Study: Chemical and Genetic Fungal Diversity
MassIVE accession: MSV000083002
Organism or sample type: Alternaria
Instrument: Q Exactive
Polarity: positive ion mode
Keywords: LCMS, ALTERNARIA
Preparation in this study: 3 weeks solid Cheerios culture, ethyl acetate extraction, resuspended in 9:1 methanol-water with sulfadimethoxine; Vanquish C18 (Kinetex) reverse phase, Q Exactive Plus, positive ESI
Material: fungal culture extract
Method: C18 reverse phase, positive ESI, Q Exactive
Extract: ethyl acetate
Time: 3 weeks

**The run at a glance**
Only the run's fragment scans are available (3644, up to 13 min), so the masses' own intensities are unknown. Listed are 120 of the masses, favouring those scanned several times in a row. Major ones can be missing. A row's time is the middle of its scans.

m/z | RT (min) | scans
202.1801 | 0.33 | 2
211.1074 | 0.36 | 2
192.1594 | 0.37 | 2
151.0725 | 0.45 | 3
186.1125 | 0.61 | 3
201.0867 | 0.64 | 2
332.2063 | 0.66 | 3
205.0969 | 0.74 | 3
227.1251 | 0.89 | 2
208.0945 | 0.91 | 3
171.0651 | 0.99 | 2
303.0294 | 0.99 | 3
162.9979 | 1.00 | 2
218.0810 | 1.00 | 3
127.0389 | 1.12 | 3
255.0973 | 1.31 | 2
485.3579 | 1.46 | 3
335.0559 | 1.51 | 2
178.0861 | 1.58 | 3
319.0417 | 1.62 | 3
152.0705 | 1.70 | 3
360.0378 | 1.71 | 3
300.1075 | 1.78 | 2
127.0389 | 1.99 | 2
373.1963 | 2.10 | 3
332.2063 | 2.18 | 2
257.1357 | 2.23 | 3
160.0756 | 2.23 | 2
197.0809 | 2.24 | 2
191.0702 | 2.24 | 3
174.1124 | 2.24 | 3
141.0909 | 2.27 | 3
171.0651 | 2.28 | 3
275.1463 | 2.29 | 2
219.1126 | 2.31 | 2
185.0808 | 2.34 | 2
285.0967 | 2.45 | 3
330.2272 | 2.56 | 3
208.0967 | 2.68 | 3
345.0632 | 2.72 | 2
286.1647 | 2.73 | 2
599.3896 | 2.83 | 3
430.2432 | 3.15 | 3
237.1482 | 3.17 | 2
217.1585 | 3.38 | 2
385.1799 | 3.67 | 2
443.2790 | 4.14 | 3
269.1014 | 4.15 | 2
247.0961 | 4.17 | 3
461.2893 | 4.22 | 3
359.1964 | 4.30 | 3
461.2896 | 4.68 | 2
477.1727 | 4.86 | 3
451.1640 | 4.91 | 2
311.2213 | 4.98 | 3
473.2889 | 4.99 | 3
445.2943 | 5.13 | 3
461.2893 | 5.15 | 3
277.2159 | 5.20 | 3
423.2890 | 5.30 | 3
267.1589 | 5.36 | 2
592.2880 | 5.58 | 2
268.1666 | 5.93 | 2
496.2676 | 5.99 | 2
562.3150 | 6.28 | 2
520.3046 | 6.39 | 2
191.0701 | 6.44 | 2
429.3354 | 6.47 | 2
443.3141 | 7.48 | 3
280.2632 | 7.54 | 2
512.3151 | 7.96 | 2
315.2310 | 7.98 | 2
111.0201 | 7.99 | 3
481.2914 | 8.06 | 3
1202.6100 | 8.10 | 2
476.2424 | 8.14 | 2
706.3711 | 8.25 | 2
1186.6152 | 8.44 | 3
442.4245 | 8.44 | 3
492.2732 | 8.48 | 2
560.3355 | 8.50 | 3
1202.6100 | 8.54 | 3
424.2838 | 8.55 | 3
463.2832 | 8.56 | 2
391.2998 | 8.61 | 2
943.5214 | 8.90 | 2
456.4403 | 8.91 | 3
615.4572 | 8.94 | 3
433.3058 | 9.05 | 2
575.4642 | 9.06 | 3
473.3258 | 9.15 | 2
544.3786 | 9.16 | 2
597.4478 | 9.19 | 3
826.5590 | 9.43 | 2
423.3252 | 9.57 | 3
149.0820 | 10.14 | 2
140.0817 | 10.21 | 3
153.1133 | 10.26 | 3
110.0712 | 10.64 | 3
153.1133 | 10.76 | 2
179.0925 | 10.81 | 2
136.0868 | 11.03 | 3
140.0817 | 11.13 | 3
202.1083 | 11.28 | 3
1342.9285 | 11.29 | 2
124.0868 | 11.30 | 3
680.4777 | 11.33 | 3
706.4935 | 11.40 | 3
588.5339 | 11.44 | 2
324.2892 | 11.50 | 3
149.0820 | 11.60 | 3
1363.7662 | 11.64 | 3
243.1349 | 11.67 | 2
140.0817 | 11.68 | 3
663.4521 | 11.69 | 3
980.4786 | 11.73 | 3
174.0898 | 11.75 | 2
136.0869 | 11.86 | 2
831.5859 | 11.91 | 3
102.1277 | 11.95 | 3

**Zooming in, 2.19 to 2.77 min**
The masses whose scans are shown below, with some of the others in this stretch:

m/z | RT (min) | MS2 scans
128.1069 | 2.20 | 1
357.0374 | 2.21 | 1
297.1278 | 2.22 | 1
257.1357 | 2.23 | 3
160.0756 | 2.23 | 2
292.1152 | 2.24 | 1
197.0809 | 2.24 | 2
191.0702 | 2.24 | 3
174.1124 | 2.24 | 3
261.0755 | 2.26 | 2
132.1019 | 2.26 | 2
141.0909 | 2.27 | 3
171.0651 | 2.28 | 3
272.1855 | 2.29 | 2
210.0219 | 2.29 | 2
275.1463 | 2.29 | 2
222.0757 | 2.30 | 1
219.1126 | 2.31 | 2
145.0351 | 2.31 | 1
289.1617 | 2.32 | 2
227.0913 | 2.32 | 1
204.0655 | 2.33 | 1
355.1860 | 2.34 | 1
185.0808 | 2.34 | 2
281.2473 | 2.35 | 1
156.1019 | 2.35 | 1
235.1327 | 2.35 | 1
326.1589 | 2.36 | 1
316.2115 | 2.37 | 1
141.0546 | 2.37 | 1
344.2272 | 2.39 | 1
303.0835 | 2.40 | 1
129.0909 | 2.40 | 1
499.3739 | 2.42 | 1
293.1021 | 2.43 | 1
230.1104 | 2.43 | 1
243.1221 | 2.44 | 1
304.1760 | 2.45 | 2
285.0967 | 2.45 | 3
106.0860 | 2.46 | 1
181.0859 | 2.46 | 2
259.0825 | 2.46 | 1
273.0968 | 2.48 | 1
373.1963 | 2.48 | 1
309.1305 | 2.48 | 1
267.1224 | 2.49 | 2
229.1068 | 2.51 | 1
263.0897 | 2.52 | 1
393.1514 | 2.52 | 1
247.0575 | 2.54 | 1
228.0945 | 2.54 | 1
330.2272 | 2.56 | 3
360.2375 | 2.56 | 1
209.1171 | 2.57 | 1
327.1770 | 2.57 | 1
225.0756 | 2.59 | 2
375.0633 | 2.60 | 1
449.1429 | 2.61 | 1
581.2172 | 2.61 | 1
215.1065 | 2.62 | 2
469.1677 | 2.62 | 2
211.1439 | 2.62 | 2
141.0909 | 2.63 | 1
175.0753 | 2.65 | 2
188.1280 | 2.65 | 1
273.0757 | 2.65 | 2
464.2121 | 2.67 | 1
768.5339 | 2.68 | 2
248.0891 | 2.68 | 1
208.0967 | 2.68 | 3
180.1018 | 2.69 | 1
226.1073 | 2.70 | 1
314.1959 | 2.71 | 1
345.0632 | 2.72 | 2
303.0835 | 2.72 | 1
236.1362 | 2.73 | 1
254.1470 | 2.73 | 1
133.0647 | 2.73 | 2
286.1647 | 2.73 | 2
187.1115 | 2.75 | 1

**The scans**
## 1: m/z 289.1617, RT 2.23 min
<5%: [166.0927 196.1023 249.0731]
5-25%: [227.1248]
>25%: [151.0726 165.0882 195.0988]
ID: Tentatively COCN(CO)c1nc(N)nc(N(COC)COC)n1 (C10H20N6O4, [M+H]+). Estimated probability 0.50.
Peaks: 227.1248 C8H15N6O2+ loss of C2H6O2; 195.0988 C7H11N6O+
Ranked candidates for C10H20N6O4 [M+H]+: COCN(CO)c1nc(N)nc(N(COC)COC)n1 (0.50); COCNc1nc(NCOC)nc(N(CO)COC)n1 (0.13); other (0.37)

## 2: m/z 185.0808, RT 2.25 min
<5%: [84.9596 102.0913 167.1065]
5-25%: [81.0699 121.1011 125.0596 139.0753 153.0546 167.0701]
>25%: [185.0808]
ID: C9H13O4+; most likely C9H12O4 as [M+H]+. No structure assigned. Estimated probability 0.94.
Peaks: 185.0808 C9H13O4+ (precursor); 167.0701 C9H11O3+ loss of H2O; 153.0546 C8H9O3+ loss of CH4O; 139.0753 C8H11O2+ loss of CH2O2; 125.0596 C7H9O2+ loss of C2H4O2; 81.0699 C6H9+

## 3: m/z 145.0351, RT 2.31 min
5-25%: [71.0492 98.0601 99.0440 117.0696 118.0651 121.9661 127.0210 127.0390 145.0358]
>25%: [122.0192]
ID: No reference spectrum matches. No confident formula. Fragments with one fitting formula: 99.0440 C5H7O2+, 71.0492 C4H7O+.

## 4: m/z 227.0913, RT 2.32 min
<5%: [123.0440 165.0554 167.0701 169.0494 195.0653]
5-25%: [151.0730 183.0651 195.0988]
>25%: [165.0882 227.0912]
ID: Best ion formula, uncertain: C11H15O5+.

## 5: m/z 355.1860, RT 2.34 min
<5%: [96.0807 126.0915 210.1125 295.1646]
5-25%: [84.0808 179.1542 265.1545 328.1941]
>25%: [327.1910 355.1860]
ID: Ion formula C17H27N2O6+; adduct and structure open. Estimated probability 0.99.
Peaks: 355.1860 C17H27N2O6+ (precursor); 327.1910 C16H27N2O5+ loss of CO; 295.1646 C15H23N2O4+ loss of C2H4O2; 265.1545 C14H21N2O3+ loss of C3H6O3; 210.1125 C11H16NO3+; 179.1542 C11H19N2+; 84.0808 C5H10N+

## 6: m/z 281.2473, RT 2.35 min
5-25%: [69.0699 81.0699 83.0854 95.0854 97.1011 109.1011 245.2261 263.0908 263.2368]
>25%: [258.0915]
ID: Ion formula C18H33O2+; adduct and structure open. Estimated probability 1.00.
Peaks: 263.2368 C18H31O+ loss of H2O; 245.2261 C18H29+ loss of 2 H2O; 109.1011 C8H13+; 97.1011 C7H13+; 95.0854 C7H11+; 83.0854 C6H11+; 81.0699 C6H9+; 69.0699 C5H9+

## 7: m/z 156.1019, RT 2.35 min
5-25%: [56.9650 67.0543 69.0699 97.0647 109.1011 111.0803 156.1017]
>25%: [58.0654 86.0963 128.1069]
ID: [M+H]+ of C8H13NO2; a weak lead is Bemegride, CCC1(C)CC(=O)NC(=O)C1 or something close to it. Estimated probability 0.55.
Peaks: 156.1017 C8H14NO2+ (precursor); 128.1069 C7H14NO+ loss of CO; 111.0803 C7H11O+ loss of CH3NO; 97.0647 C6H9O+ loss of C2H5NO; 86.0963 C5H12N+ loss of C3H2O2; 69.0699 C5H9+ loss of C3H5NO2; 67.0543 C5H7+ loss of C3H7NO2; 58.0654 C3H8N+ loss of C5H6O2
Ranked candidates for C8H13NO2 [M+H]+: Bemegride, CCC1(C)CC(=O)NC(=O)C1 (0.35); 3,3-diethylpyrrolidine-2,5-dione, CCC1(CC)CC(=O)NC1=O (0.05); other (0.60)

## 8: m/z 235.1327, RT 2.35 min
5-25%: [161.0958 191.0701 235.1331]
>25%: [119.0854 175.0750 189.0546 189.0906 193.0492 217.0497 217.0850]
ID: Ion formula C14H19O3+; adduct and structure open. A better scan would help confirm this.

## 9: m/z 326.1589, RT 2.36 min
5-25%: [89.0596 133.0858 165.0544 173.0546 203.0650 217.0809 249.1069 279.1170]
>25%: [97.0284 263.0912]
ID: C16H24NO6+; most likely C16H20O6 as [M+NH4]+. No structure assigned. Estimated probability 0.92.
Peaks: 263.0912 C14H15O5+; 165.0544 C9H9O3+; 133.0858 C6H13O3+; 97.0284 C5H5O2+; 89.0596 C4H9O2+

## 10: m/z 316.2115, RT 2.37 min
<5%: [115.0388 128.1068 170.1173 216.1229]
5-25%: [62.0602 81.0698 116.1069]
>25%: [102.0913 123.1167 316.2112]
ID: [M+H]+ of C16H29NO5; a weak lead is COC(=O)CCC(=O)OCCN1C(C)(C)CC(O)CC1(C)C or something close to it. Estimated probability 0.52.
Peaks: 316.2112 C16H30NO5+ (precursor); 170.1173 C9H16NO2+; 123.1167 C9H15+; 116.1069 C6H14NO+; 102.0913 C5H12NO+; 81.0698 C6H9+; 62.0602 C2H8NO+
Ranked candidates for C16H29NO5 [M+H]+: COC(=O)CCC(=O)OCCN1C(C)(C)CC(O)CC1(C)C (0.21); C=C(CC(=O)OC)OOCCN1C(C)(C)CC(O)CC1(C)C (0.06); COC(=O)CCC(=O)OCCN1C(C)(C)CCC(O)C1(C)C (0.05); COC(=O)CCC(=O)OC1CC(C)(C)N(CCO)C(C)(C)C1 (in silico) (0.03); other (0.65)

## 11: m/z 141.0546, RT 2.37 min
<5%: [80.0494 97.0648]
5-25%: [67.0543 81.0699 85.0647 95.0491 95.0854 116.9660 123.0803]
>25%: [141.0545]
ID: Ion formula C7H9O3+; adduct and structure open. A better scan would help confirm this.

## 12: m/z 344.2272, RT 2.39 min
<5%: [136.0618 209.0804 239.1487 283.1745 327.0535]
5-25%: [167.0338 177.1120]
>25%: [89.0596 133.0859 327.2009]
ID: Best structure, with high confidence: heptaethylene glycol, OCCOCCOCCOCCOCCOCCOCCO (C14H30O8, [M+NH4]+). Estimated probability 0.95.
Peaks: 327.2009 C14H31O8+ loss of NH3; 177.1120 C8H17O4+ (*CCOCCOCCOCCO); 133.0859 C6H13O3+ (*CCOCCOCCO); 89.0596 C4H9O2+ (*CCOCCO)
Ranked candidates for C14H30O8 [M+NH4]+: heptaethylene glycol, OCCOCCOCCOCCOCCOCCOCCO (0.95); other (0.05)

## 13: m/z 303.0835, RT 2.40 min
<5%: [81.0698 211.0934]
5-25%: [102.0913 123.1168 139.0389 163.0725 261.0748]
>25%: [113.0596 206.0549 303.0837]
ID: C14H16NaO6+; most likely C14H16O6 as [M+Na]+. No structure assigned. Estimated probability 0.88.
Peaks: 303.0837 C14H16NaO6+ (precursor); 261.0748 C14H13O5+; 206.0549 C9H11NaO4+•; 163.0725 C8H12NaO2+; 139.0389 C7H7O3+; 113.0596 C6H9O2+; 81.0698 C6H9+

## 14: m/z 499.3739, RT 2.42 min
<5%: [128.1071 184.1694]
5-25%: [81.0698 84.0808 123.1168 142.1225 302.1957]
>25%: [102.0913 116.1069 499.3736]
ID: C27H51N2O6+; most likely C27H50N2O6 as [M+H]+. No structure assigned. Estimated probability 0.97.
Peaks: 499.3736 C27H51N2O6+ (precursor); 302.1957 C15H28NO5+; 142.1225 C8H16NO+; 123.1168 C9H15+; 116.1069 C6H14NO+; 102.0913 C5H12NO+; 84.0808 C5H10N+; 81.0698 C6H9+

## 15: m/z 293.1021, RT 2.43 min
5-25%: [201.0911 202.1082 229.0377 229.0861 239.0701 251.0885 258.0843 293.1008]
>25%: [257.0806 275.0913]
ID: Tentative: Altenuene (C15H16O6, [M+H]+), COc1cc(O)c2c(c1)C1=CC(O)C(O)CC1(C)OC2=O, or a close isomer.
Peaks: 293.1008 C15H17O6+ (precursor); 275.0913 C15H15O5+ loss of H2O; 257.0806 C15H13O4+ loss of 2 H2O; 239.0701 C15H11O3+ loss of 3 H2O; 229.0861 C14H13O3+ loss of CH2O2 + H2O; 201.0911 C13H13O2+ loss of C2H4O4

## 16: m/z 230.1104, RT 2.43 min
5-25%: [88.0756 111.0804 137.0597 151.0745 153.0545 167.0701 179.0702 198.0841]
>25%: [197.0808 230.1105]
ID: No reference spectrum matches. No confident formula. Fragments with one fitting formula: 88.0756 C4H10NO+.

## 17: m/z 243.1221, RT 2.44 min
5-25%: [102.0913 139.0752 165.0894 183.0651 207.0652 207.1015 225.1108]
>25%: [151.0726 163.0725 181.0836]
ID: Ion formula C12H19O5+; adduct and structure open. Another ion of the same compound would help confirm this. Much of the strong signal is not assigned to this ion.

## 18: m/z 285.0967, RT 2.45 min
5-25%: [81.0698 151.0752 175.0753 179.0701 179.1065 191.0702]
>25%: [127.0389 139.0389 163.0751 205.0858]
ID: C13H17O7+; most likely C13H16O7 as [M+H]+. No structure assigned. Estimated probability 0.88.
Peaks: 205.0858 C12H13O3+ loss of CH4O4; 191.0702 C11H11O3+ loss of C2H6O4; 179.1065 C11H15O2+; 179.0701 C10H11O3+; 175.0753 C11H11O2+; 163.0751 C10H11O2+; 151.0752 C9H11O2+; 139.0389 C7H7O3+; 127.0389 C6H7O3+; 81.0698 C6H9+

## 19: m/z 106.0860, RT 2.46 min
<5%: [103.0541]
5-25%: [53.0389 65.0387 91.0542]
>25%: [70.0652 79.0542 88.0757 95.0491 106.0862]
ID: Ion formula C4H12NO2+; adduct and structure open.

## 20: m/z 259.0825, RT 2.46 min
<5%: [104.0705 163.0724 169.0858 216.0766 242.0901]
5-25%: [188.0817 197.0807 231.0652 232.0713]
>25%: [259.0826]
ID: Best ion formula, uncertain: C12H11N4O3+. A better scan would help confirm this.

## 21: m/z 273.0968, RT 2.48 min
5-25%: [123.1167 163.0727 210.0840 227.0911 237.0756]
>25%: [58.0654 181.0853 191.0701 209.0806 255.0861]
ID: C12H17O7+; most likely C12H16O7 as [M+H]+. No structure assigned. Estimated probability 0.99.
Peaks: 255.0861 C12H15O6+ loss of H2O; 237.0756 C12H13O5+ loss of 2 H2O; 227.0911 C11H15O5+ loss of CH2O2; 209.0806 C11H13O4+ loss of CH2O2 + H2O; 191.0701 C11H11O3+; 181.0853 C10H13O3+ loss of C2H4O4; 123.1167 C9H15+

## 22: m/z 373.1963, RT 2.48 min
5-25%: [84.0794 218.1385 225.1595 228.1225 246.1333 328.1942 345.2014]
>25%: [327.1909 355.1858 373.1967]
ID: C17H29N2O7+; most likely C17H28N2O7 as [M+H]+. No structure assigned. Estimated probability 0.93.
Peaks: 373.1967 C17H29N2O7+ (precursor); 355.1858 C17H27N2O6+ loss of H2O; 345.2014 C16H29N2O6+ loss of CO; 327.1909 C16H27N2O5+ loss of CH2O2; 246.1333 C11H20NO5+; 228.1225 C11H18NO4+; 225.1595 C12H21N2O2+; 218.1385 C10H20NO4+

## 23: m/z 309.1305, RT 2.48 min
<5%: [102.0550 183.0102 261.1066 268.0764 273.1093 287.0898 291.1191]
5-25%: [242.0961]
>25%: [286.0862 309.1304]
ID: Ion formula C14H22NaO6+; adduct and structure open. A better scan would help confirm this.

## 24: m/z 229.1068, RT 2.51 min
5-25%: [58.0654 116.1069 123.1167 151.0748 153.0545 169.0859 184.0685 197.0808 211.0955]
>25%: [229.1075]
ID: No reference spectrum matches. No confident formula. Precursor loses H2O to 211.0955, CH4O to 197.0808, C2H4O2 to 169.0859. Fragments with one fitting formula: 169.0859 C9H13O3+, 153.0545 C8H9O3+, 123.1167 C9H15+, 58.0654 C3H8N+.

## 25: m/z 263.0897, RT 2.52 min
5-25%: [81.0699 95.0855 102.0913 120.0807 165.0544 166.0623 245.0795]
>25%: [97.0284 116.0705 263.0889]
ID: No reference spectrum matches. No confident formula. Fragments with one fitting formula: 120.0807 C8H10N+, 116.0705 C5H10NO2+, 102.0913 C5H12NO+, 97.0284 C5H5O2+, 95.0855 C7H11+, 81.0699 C6H9+.

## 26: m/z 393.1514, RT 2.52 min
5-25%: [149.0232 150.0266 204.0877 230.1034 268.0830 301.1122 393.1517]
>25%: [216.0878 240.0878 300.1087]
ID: Tentatively COC(=O)NC(C(=O)OC)C(O)Cc1c(C)nc2n(C)c3nc[nH]c3c(=O)n12 (C16H20N6O6, [M+H]+). Estimated probability 0.66. Class: Carboxylic acids and derivatives.
Peaks: 393.1517 C16H21N6O6+ (precursor); 300.1087 C14H14N5O3+ loss of C2H7NO3; 268.0830 C13H10N5O2+; 240.0878 C12H10N5O+; 230.1034 C11H12N5O+; 216.0878 C10H10N5O+; 204.0877 C9H10N5O+; 149.0232 C8H5O3+
Ranked candidates for C16H20N6O6 [M+H]+: COC(=O)NC(C(=O)OC)C(O)Cc1c(C)nc2n(C)c3nc[nH]c3c(=O)n12 (0.66); COC(=O)NC(CC(O)c1c(C)nc2n(C)c3nc[nH]c3c(=O)n12)C(=O)OC (in silico) (0.03); other (0.31)

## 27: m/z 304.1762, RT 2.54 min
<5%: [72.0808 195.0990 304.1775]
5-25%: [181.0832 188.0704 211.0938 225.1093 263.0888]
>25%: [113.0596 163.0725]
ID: Tentatively C=C(C)C(=O)OCCOCCOCCOC(=O)C(=C)C (C14H22O6, [M+NH4]+). Estimated probability 0.57.
Peaks: 304.1775 C14H26NO6+ (precursor); 188.0704 C11H10NO2+; 113.0596 C6H9O2+
Ranked candidates for C14H22O6 [M+NH4]+: C=C(C)C(=O)OCCOCCOCCOC(=O)C(=C)C (0.57); C=C(C)C(=O)OCCOC(C)OCCOC(=O)C(=C)C (0.03); other (0.40)

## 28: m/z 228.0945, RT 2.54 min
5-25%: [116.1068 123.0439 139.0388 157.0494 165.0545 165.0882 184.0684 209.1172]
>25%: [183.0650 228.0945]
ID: C11H15O5+; most likely C11H14O5 as [M+H]+. No structure assigned. What was isolated is the M+1 isotope of that ion. Estimated probability 0.84.

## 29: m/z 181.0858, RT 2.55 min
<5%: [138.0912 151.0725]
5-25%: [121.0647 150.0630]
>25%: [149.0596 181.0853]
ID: Ion formula C10H13O3+; adduct and structure open. Estimated probability 1.00.
Peaks: 181.0853 C10H13O3+ (precursor); 149.0596 C9H9O2+ loss of CH4O; 121.0647 C8H9O+ loss of C2H4O2

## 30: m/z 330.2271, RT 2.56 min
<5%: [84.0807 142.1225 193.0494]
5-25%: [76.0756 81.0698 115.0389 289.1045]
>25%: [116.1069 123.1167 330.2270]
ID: C17H32NO5+; most likely C17H31NO5 as [M+H]+. No structure assigned. Estimated probability 0.96.
Peaks: 330.2270 C17H32NO5+ (precursor); 142.1225 C8H16NO+; 123.1167 C9H15+; 116.1069 C6H14NO+; 115.0389 C5H7O3+; 84.0807 C5H10N+; 81.0698 C6H9+; 76.0756 C3H10NO+
Ranked candidates for C17H31NO5 [M+H]+: COCCN1C(C)(C)CC(OC(=O)CCCC(=O)O)CC1(C)C (in silico) (0.09); COCCN1C(C)(C)CC(OC(=O)CCC(=O)OC)CC1(C)C (in silico) (0.06); other (0.85)

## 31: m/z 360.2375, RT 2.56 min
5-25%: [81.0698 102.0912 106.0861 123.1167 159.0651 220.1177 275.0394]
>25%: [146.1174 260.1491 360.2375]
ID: C18H34NO6+; most likely C18H33NO6 as [M+H]+. No structure assigned. Estimated probability 0.97. Class: Fatty Acyls.
Peaks: 360.2375 C18H34NO6+ (precursor); 260.1491 C12H22NO5+; 220.1177 C9H18NO5+; 159.0651 C7H11O4+; 146.1174 C7H16NO2+; 123.1167 C9H15+; 106.0861 C4H12NO2+; 102.0912 C5H12NO+; 81.0698 C6H9+
Ranked candidates for C18H33NO6 [M+H]+: COC(=O)CCC(=O)OCCOCCN1C(C)(C)CC(O)CC1(C)C (in silico) (0.13); COC(=O)CCC(=O)OC1CC(C)(C)N(OCC(C)(C)O)C(C)(C)C1 (0.07); other (0.80)

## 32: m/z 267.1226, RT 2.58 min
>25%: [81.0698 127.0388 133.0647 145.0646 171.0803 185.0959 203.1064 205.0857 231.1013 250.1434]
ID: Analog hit: Artemisitene | C=C1C(=O)OC2OC3(C)CCC4C(C)CCC1C24OO3 | [M+H]+ | delta -14.0157 | -CH2. So [M+H]+ of C14H18O5. The formula is firmer than the structure.
Peaks: 231.1013 C14H15O3+ loss of 2 H2O; 205.0857 C12H13O3+ loss of C2H6O2; 203.1064 C13H15O2+ loss of CH2O2 + H2O; 185.0959 C13H13O+; 171.0803 C12H11O+; 145.0646 C10H9O+; 133.0647 C9H9O+; 81.0698 C6H9+

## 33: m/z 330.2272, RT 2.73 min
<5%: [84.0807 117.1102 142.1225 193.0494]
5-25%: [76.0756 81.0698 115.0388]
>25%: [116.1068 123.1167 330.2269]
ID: C17H32NO5+; most likely C17H31NO5 as [M+H]+. No structure assigned. Estimated probability 0.97. Class: Fatty Acyls.
Peaks: 330.2269 C17H32NO5+ (precursor); 142.1225 C8H16NO+; 123.1167 C9H15+; 116.1068 C6H14NO+; 115.0388 C5H7O3+; 84.0807 C5H10N+; 81.0698 C6H9+; 76.0756 C3H10NO+
Ranked candidates for C17H31NO5 [M+H]+: COCCN1C(C)(C)CC(OC(=O)CCCC(=O)O)CC1(C)C (in silico) (0.09); COCCN1C(C)(C)CC(OC(=O)CCC(=O)OC)CC1(C)C (in silico) (0.06); other (0.85)

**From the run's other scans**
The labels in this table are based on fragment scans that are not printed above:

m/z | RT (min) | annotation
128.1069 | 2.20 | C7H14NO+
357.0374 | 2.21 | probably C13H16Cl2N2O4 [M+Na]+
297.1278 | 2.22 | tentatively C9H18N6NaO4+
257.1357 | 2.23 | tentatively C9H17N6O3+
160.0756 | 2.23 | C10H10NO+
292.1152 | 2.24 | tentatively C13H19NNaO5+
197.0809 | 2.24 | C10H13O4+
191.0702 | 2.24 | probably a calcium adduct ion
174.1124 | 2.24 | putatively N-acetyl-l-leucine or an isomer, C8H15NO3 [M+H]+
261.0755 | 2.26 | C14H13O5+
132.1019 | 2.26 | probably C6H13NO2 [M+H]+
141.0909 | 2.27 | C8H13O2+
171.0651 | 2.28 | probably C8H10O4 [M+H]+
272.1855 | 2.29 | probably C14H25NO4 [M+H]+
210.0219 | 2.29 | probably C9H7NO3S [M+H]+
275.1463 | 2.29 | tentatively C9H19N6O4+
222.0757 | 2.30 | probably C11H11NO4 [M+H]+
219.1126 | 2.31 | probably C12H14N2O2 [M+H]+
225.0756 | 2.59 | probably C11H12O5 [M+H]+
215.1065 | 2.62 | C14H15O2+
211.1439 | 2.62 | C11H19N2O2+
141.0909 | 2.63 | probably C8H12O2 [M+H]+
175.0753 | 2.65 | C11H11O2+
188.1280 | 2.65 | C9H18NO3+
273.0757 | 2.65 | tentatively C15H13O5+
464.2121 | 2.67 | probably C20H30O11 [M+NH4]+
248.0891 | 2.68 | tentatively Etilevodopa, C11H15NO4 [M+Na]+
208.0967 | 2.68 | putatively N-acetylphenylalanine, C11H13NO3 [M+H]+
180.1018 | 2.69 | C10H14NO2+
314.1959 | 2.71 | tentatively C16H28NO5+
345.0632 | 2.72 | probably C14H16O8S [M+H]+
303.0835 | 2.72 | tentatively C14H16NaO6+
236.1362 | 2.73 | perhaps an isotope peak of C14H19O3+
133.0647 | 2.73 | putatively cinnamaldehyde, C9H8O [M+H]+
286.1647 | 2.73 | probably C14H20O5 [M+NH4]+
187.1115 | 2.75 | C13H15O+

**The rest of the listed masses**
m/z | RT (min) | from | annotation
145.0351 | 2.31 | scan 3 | unassigned
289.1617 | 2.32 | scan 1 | tentatively COCN(CO)c1nc(N)nc(N(COC)COC)n1, C10H20N6O4 [M+H]+, usually a lab contaminant
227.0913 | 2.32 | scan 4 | tentatively C11H15O5+
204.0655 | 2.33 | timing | probably [M+H-H2O]+ of the molecule that gives 222.0757 (C11H11NO4)
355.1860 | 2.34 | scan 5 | C17H27N2O6+
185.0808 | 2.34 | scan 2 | probably C9H12O4 [M+H]+
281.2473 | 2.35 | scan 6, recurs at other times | C18H33O2+ (perhaps background, or a peak's tail)
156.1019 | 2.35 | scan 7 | tentatively Bemegride or an isomer, C8H13NO2 [M+H]+
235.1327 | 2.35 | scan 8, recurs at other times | probably C14H19O3+ (perhaps background, or a peak's tail)
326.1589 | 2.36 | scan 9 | probably C16H20O6 [M+NH4]+
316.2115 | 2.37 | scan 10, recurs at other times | tentatively COC(=O)CCC(=O)OCCN1C(C)(C)CC(O)CC1(C)C or an isomer, C16H29NO5 [M+H]+, usually a lab contaminant (perhaps background, or a peak's tail)
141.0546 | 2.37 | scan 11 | probably C7H9O3+
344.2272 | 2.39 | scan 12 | heptaethylene glycol, C14H30O8 [M+NH4]+, usually a lab contaminant
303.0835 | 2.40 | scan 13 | probably C14H16O6 [M+Na]+
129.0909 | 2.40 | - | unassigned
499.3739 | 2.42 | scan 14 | probably C27H50N2O6 [M+H]+
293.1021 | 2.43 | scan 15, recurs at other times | tentatively Altenuene or an isomer, C15H16O6 [M+H]+ (perhaps background, or a peak's tail)
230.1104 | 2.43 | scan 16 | unassigned
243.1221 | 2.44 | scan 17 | probably C12H19O5+ (the spectrum may be mixed)
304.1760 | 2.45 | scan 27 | tentatively C=C(C)C(=O)OCCOCCOCCOC(=O)C(=C)C, C14H22O6 [M+NH4]+, usually a lab contaminant
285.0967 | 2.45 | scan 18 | probably C13H16O7 [M+H]+
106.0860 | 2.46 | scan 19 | probably C4H12NO2+
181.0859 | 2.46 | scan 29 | C10H13O3+
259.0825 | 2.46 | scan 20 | tentatively C12H11N4O3+
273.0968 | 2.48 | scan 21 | probably C12H16O7 [M+H]+
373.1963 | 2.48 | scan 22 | probably C17H28N2O7 [M+H]+
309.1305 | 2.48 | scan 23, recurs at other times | probably C14H22NaO6+ (perhaps background, or a peak's tail)
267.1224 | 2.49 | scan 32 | probably C14H18O5 [M+H]+
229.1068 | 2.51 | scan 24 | unassigned
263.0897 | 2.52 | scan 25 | unassigned
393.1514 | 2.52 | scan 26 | tentatively COC(=O)NC(C(=O)OC)C(O)Cc1c(C)nc2n(C)c3nc[nH]c3c(=O)n12, C16H20N6O6 [M+H]+
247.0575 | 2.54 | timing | probably [M+Na]+ of the molecule that gives 225.0756 (C11H12O5)
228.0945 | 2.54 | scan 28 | perhaps an isotope peak of C11H15O5+
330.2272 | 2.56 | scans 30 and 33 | probably C17H31NO5 [M+H]+
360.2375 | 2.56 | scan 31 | probably C18H33NO6 [M+H]+
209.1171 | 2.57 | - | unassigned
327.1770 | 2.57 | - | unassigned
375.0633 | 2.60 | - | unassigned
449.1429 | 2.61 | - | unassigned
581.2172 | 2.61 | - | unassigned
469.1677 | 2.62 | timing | probably [M+Na]+ of the molecule that gives 464.2121 (C20H30O11)
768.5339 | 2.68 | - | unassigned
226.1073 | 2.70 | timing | probably [M+H]+ of the molecule that gives 248.0891 (tentatively Etilevodopa)
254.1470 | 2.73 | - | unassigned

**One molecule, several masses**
- At 2.30 min, 2 masses probably come from one molecule, C11H11NO4: 222.0757 [M+H]+ and 204.0655 [M+H-H2O]+.
- At 2.59 min, 2 masses probably come from one molecule, C11H12O5: 225.0756 [M+H]+ and 247.0575 [M+Na]+.
- At 2.67 min, 2 masses probably come from one molecule, C20H30O11: 464.2121 [M+NH4]+ and 469.1677 [M+Na]+.
- At 2.68 min, 2 masses probably come from one molecule, tentatively Etilevodopa (C11H15NO4): 248.0891 [M+Na]+ and 226.1073 [M+H]+.